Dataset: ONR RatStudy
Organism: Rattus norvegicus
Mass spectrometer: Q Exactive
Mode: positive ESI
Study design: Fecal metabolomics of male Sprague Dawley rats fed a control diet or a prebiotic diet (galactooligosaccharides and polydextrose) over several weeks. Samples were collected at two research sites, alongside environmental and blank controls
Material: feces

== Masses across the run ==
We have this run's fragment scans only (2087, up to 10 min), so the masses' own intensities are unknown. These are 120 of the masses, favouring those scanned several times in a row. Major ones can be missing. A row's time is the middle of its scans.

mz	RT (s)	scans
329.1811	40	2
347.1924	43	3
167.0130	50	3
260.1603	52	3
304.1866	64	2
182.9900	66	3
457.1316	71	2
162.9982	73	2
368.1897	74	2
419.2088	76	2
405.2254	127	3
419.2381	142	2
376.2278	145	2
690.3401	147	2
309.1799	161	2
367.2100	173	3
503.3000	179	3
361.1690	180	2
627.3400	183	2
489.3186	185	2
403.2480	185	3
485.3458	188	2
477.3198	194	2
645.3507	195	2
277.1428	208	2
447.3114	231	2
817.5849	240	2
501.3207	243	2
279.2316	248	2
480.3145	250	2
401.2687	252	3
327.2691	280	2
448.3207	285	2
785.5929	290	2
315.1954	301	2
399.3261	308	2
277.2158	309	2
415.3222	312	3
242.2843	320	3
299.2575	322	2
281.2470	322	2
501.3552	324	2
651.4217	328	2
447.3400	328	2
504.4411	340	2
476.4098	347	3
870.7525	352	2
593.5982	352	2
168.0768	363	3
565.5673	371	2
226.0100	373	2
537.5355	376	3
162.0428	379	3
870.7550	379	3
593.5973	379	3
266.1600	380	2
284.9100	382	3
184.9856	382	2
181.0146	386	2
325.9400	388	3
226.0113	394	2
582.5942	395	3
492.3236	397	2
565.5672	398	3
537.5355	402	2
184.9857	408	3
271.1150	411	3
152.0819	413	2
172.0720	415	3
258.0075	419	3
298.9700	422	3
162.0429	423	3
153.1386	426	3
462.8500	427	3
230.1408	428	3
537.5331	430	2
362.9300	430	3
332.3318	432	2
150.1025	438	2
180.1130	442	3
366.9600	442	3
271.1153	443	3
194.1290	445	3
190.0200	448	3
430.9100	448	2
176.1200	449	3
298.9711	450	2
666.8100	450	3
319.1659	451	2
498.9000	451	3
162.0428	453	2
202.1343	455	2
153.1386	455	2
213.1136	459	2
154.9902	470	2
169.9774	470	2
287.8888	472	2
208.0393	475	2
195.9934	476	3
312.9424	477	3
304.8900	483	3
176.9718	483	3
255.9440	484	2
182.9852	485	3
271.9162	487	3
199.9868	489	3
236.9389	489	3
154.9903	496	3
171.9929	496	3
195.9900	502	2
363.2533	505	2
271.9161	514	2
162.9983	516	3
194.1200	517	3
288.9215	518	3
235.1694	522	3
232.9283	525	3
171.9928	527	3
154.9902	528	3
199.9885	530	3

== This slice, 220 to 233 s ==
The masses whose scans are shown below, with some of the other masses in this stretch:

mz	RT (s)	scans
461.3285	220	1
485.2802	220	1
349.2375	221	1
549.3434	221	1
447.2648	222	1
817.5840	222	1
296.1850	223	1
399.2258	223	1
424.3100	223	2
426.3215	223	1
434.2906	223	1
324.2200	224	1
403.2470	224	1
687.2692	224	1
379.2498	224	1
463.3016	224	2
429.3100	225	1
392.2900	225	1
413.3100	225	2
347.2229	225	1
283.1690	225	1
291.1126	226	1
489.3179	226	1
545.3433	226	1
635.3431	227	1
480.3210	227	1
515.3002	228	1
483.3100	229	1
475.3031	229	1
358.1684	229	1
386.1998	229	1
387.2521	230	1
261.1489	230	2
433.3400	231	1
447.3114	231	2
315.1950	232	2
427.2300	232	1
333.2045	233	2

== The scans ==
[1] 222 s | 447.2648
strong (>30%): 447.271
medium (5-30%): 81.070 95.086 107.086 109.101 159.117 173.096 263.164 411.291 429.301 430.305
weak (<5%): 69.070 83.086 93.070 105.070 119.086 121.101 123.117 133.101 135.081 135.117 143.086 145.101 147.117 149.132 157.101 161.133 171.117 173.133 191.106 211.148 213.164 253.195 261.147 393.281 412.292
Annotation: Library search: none. Formula: undetermined. Small ions: 173.133 C13H17+, 171.117 C13H15+, 161.133 C12H17+, 159.117 C12H15+, 157.101 C12H13+, 149.132 C11H17+, 147.117 C11H15+, 145.101 C11H13+, 143.086 C11H11+, 135.117 C10H15+, 133.101 C10H13+, 123.117 C9H15+, 121.101 C9H13+, 119.086 C9H11+, 109.101 C8H13+, 107.086 C8H11+, 105.070 C8H9+, 95.086 C7H11+, 93.070 C7H9+, 83.086 C6H11+, 81.070 C6H9+, 69.070 C5H9+.

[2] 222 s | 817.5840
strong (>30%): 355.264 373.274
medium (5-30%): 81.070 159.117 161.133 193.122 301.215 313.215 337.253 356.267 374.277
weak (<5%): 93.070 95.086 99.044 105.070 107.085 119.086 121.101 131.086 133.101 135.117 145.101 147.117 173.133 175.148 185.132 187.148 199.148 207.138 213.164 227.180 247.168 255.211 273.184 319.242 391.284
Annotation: The ion is C48H81O10+. Likely class: Steroids and steroid derivatives.
Fragment ions:
m/z 81.070 C6H9+
m/z 99.044 C5H7O2+
m/z 133.101 C10H13+
m/z 145.101 C11H13+
m/z 147.117 C11H15+
m/z 159.117 C12H15+
m/z 161.133 C12H17+
m/z 175.148 C13H19+
m/z 193.122 C12H17O2+
m/z 199.148 C15H19+
m/z 301.215 C20H29O2+
m/z 313.215 C21H29O2+
m/z 319.242 C24H31+
m/z 337.253 C24H33O+
m/z 355.264 C24H35O2+
m/z 373.274 C24H37O3+

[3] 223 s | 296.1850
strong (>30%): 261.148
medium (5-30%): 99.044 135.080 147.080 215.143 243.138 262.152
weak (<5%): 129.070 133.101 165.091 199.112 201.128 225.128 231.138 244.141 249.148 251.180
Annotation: Tentative composition C16H26NO4+.
Fragment ions:
m/z 99.044 C5H7O2+
m/z 135.080 C9H11O+
m/z 147.080 C10H11O+
m/z 215.143 C15H19O+
m/z 243.138 C16H19O2+ (2 H2O + NH3 lost)
m/z 261.148 C16H21O3+ (H2O + NH3 lost)

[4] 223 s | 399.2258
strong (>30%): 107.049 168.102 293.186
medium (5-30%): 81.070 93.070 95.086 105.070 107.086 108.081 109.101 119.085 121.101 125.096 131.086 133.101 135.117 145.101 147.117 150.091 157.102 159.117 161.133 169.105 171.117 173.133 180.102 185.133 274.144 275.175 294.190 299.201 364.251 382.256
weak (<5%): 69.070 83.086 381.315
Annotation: C23H31N2O4+; most likely C23H30N2O4 as [M+H]+. No structure assigned.
Fragment ions:
m/z 69.070 C5H9+
m/z 81.070 C6H9+
m/z 83.086 C6H11+
m/z 93.070 C7H9+
m/z 95.086 C7H11+
m/z 105.070 C8H9+
m/z 107.049 C7H7O+
m/z 107.086 C8H11+
m/z 108.081 C7H10N+
m/z 109.101 C8H13+
m/z 119.085 C9H11+
m/z 121.101 C9H13+
m/z 125.096 C8H13O+
m/z 131.086 C10H11+
m/z 133.101 C10H13+
m/z 135.117 C10H15+
m/z 145.101 C11H13+
m/z 147.117 C11H15+
m/z 150.091 C9H12NO+
m/z 157.102 C12H13+
m/z 159.117 C12H15+
m/z 161.133 C12H17+
m/z 168.102 C9H14NO2+
m/z 171.117 C13H15+
m/z 173.133 C13H17+
m/z 180.102 C10H14NO2+
m/z 185.133 C14H17+
m/z 274.144 C16H20NO3+
m/z 275.175 C16H23N2O2+
m/z 293.186 C16H25N2O3+
m/z 299.201 C20H27O2+

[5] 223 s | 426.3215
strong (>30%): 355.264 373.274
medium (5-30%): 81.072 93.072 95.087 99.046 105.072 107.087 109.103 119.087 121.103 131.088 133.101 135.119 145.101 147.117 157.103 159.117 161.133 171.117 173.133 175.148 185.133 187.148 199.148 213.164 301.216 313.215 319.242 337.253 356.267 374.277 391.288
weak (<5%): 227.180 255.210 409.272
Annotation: Likely Muricholic acid, CC(CCC(=O)O)C1CCC2C3C(O)C(O)C4CC(O)CCC4(C)C3CCC12C (C24H40O5, [M+NH4]+). Likely class: Steroids and steroid derivatives.
Candidates for C24H40O5 [M+NH4]+, with the chance of each:
Muricholic acid, CC(CCC(=O)O)C1CCC2C3C(O)C(O)C4CC(O)CCC4(C)C3CCC12C 0.72
CC(CCC(=O)O)C1CCC2C3C(O)CC4CC(O)CCC4(C)C3C(O)CC12C 0.05
none of these 0.23
Fragment ions:
m/z 133.101 C10H13+
m/z 145.101 C11H13+
m/z 147.117 C11H15+
m/z 159.117 C12H15+
m/z 161.133 C12H17+
m/z 171.117 C13H15+
m/z 173.133 C13H17+
m/z 175.148 C13H19+
m/z 185.133 C14H17+
m/z 187.148 C14H19+
m/z 199.148 C15H19+
m/z 213.164 C16H21+
m/z 227.180 C17H23+
m/z 313.215 C21H29O2+
m/z 337.253 C24H33O+
m/z 355.264 C24H35O2+
m/z 373.274 C24H37O3+ (2 H2O + NH3 lost)

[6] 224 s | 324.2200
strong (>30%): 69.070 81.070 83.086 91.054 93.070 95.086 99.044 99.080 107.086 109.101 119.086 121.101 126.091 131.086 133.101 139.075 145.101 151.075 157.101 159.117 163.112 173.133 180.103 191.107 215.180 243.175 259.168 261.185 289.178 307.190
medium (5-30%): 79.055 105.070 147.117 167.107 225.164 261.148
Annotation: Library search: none. Formula: undetermined. Small ions: 173.133 C13H17+, 159.117 C12H15+, 147.117 C11H15+, 145.101 C11H13+, 133.101 C10H13+, 131.086 C10H11+, 121.101 C9H13+, 119.086 C9H11+, 109.101 C8H13+, 107.086 C8H11+, 105.070 C8H9+, 95.086 C7H11+, 93.070 C7H9+, 91.054 C7H7+, 83.086 C6H11+, 81.070 C6H9+, 79.055 C6H7+, 69.070 C5H9+. Possible markers: 91.054 (benzyl or tropylium).

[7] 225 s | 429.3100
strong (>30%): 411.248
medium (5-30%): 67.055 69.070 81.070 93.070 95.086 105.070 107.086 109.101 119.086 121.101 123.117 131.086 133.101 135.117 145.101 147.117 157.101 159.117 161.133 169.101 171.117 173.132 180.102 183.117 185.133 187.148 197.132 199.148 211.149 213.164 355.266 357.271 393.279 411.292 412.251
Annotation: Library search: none. Formula: undetermined. Small ions: 171.117 C13H15+, 169.101 C13H13+, 161.133 C12H17+, 159.117 C12H15+, 157.101 C12H13+, 147.117 C11H15+, 145.101 C11H13+, 135.117 C10H15+, 133.101 C10H13+, 131.086 C10H11+, 123.117 C9H15+, 121.101 C9H13+, 119.086 C9H11+, 109.101 C8H13+, 107.086 C8H11+, 105.070 C8H9+, 95.086 C7H11+, 93.070 C7H9+, 81.070 C6H9+, 69.070 C5H9+, 67.055 C5H7+.

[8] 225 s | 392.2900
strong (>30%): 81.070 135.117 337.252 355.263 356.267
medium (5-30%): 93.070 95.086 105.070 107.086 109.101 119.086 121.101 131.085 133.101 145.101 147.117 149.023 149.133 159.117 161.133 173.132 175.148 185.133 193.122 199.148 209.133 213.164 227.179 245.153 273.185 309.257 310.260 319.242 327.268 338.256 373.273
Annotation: Tentative composition C24H39O4+. The selected precursor is its M+1 isotope peak.

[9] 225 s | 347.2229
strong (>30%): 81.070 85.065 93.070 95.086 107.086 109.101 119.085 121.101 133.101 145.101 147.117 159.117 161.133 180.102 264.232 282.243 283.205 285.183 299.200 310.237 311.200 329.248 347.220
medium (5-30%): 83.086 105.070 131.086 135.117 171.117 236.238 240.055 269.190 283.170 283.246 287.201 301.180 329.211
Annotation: C21H31O4+; most likely C21H30O4 as [M+H]+. No structure assigned. This scan alone may not settle the call.
Fragment ions:
m/z 81.070 C6H9+
m/z 83.086 C6H11+
m/z 85.065 C5H9O+
m/z 93.070 C7H9+
m/z 95.086 C7H11+
m/z 105.070 C8H9+
m/z 107.086 C8H11+
m/z 109.101 C8H13+
m/z 119.085 C9H11+
m/z 121.101 C9H13+
m/z 131.086 C10H11+
m/z 133.101 C10H13+
m/z 135.117 C10H15+
m/z 145.101 C11H13+
m/z 147.117 C11H15+
m/z 159.117 C12H15+
m/z 161.133 C12H17+
m/z 171.117 C13H15+
m/z 269.190 C19H25O+ (C2H6O3 lost)
m/z 283.170 C19H23O2+
m/z 283.205 C20H27O+ (CH2O2 + H2O lost)
m/z 285.183 C19H25O2+ (C2H6O2 lost)
m/z 287.201 C19H27O2+ (C2H4O2 lost)
m/z 299.200 C20H27O2+ (CH4O2 lost)
m/z 301.180 C19H25O3+ (C2H6O lost)
m/z 311.200 C21H27O2+ (2 H2O lost)
m/z 329.211 C21H29O3+ (H2O lost)
m/z 347.220 precursor

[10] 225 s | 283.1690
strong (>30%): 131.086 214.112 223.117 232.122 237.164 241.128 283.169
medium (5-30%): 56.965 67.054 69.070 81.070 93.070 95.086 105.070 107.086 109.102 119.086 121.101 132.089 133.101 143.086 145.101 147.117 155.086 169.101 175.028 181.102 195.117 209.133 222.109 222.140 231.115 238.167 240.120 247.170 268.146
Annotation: The ion is C19H23O2+. This scan alone may not settle the call.
Fragment ions:
m/z 67.054 C5H7+
m/z 69.070 C5H9+
m/z 81.070 C6H9+
m/z 93.070 C7H9+
m/z 95.086 C7H11+
m/z 105.070 C8H9+
m/z 107.086 C8H11+
m/z 109.102 C8H13+
m/z 119.086 C9H11+
m/z 121.101 C9H13+
m/z 131.086 C10H11+
m/z 133.101 C10H13+
m/z 143.086 C11H11+
m/z 145.101 C11H13+
m/z 147.117 C11H15+
m/z 155.086 C12H11+
m/z 169.101 C13H13+
m/z 181.102 C14H13+
m/z 195.117 C15H15+ (C4H8O2 lost)
m/z 209.133 C16H17+ (C3H6O2 lost)
m/z 222.140 C17H18+•
m/z 237.164 C18H21+ (CH2O2 lost)
m/z 268.146 C18H20O2+•
m/z 283.169 precursor

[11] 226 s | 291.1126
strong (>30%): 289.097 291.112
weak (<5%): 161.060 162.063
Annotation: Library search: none. Candidate ion formulas, none certain: C18H15N2O2+ 0.84. If right, neutral C18H14N2O2, [M+H]+.

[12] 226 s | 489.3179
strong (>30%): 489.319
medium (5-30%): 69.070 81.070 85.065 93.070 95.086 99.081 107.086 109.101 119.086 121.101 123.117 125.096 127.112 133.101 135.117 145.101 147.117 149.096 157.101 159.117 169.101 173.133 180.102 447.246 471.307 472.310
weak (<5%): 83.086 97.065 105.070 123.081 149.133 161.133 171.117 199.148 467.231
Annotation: Tentative composition C29H45O6+. This scan alone may not settle the call.
Fragment ions:
m/z 69.070 C5H9+
m/z 81.070 C6H9+
m/z 83.086 C6H11+
m/z 85.065 C5H9O+
m/z 93.070 C7H9+
m/z 95.086 C7H11+
m/z 97.065 C6H9O+
m/z 99.081 C6H11O+
m/z 105.070 C8H9+
m/z 107.086 C8H11+
m/z 109.101 C8H13+
m/z 119.086 C9H11+
m/z 121.101 C9H13+
m/z 123.081 C8H11O+
m/z 123.117 C9H15+
m/z 125.096 C8H13O+
m/z 127.112 C8H15O+
m/z 133.101 C10H13+
m/z 135.117 C10H15+
m/z 145.101 C11H13+
m/z 147.117 C11H15+
m/z 149.096 C10H13O+
m/z 149.133 C11H17+
m/z 157.101 C12H13+
m/z 159.117 C12H15+
m/z 161.133 C12H17+
m/z 169.101 C13H13+
m/z 171.117 C13H15+
m/z 173.133 C13H17+
m/z 199.148 C15H19+
m/z 471.307 C29H43O5+ (H2O lost)
m/z 489.319 precursor

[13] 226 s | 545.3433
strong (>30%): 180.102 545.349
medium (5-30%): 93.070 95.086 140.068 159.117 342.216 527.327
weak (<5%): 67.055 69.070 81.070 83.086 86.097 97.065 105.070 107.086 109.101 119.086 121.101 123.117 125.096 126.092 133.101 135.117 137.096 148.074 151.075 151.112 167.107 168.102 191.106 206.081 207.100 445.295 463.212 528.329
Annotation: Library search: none. Formula: undetermined. Small ions: 159.117 C12H15+, 135.117 C10H15+, 133.101 C10H13+, 123.117 C9H15+, 121.101 C9H13+, 119.086 C9H11+, 109.101 C8H13+, 107.086 C8H11+, 105.070 C8H9+, 95.086 C7H11+, 93.070 C7H9+, 86.097 C5H12N+, 83.086 C6H11+, 81.070 C6H9+, 69.070 C5H9+, 67.055 C5H7+.

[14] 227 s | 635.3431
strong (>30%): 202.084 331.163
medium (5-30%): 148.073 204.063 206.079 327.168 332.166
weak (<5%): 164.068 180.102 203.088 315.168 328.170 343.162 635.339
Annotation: C33H48N4NaO7+; most likely C33H48N4O7 as [M+Na]+. No structure assigned. Likely class: Tetrapyrroles and derivatives. Another ion of the same compound would help confirm this.
Fragment ions:
m/z 148.073 C7H11NNaO+
m/z 202.084 C10H13NNaO2+
m/z 204.063 C9H11NNaO3+
m/z 206.079 C9H13NNaO3+
m/z 635.339 precursor

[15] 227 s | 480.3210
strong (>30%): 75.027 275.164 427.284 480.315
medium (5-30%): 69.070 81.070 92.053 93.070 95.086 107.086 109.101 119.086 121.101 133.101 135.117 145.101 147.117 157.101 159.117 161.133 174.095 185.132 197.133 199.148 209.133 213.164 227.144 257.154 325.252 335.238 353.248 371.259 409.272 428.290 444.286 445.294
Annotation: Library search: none. Formula: undetermined. Small ions: 161.133 C12H17+, 159.117 C12H15+, 157.101 C12H13+, 147.117 C11H15+, 145.101 C11H13+, 135.117 C10H15+, 133.101 C10H13+, 121.101 C9H13+, 119.086 C9H11+, 109.101 C8H13+, 107.086 C8H11+, 95.086 C7H11+, 93.070 C7H9+, 81.070 C6H9+, 69.070 C5H9+.

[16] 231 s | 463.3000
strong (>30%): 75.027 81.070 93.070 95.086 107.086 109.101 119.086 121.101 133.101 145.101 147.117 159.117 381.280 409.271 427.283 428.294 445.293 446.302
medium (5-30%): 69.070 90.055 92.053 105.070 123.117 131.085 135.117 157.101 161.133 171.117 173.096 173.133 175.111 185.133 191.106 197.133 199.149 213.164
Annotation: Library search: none. Formula: undetermined. Losses from the precursor: 3 H2O to 409.271. Small ions: 173.133 C13H17+, 171.117 C13H15+, 161.133 C12H17+, 159.117 C12H15+, 157.101 C12H13+, 147.117 C11H15+, 145.101 C11H13+, 135.117 C10H15+, 133.101 C10H13+, 131.085 C10H11+, 123.117 C9H15+, 121.101 C9H13+, 119.086 C9H11+, 109.101 C8H13+, 107.086 C8H11+, 105.070 C8H9+, 95.086 C7H11+, 93.070 C7H9+, 90.055 C3H8NO2+, 81.070 C6H9+, 69.070 C5H9+.

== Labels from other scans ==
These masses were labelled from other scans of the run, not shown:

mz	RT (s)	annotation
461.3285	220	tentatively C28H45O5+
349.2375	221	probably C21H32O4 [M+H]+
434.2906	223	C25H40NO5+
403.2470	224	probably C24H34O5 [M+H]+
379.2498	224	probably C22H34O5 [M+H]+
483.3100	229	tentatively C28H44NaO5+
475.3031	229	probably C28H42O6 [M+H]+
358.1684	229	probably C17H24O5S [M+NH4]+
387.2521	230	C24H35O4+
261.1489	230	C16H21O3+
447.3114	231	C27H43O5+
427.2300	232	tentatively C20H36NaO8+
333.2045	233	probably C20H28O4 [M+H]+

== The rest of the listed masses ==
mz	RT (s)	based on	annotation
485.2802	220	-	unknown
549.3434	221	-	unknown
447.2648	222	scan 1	unknown
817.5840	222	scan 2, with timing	probably [2M+H]+ of the molecule that gives 426.3215 (likely Muricholic acid)
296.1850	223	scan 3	tentatively C16H26NO4+
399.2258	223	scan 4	probably C23H30N2O4 [M+H]+
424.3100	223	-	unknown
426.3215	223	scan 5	likely Muricholic acid, C24H40O5 [M+NH4]+
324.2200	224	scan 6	unknown
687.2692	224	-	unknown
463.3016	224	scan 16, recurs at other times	unknown (perhaps background, or a peak's tail)
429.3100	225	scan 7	unknown
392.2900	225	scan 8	perhaps an isotope peak of C24H39O4+
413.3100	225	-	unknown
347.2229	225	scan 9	probably C21H30O4 [M+H]+
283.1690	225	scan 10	probably C19H23O2+
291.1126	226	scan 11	unknown
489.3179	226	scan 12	tentatively C29H45O6+
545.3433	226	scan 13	unknown
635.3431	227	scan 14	probably C33H48N4O7 [M+Na]+
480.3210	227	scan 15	unknown
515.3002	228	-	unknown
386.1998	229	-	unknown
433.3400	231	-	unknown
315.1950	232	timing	probably [M+H-H2O]+ of the molecule that gives 333.2045 (C20H28O4)

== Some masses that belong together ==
- At 223 s, 2 masses probably come from one molecule, likely Muricholic acid (C24H40O5): 426.3215 [M+NH4]+ and 817.5840 [2M+H]+.
- At 233 s, 2 masses probably come from one molecule, C20H28O4: 333.2045 [M+H]+ and 315.1950 [M+H-H2O]+.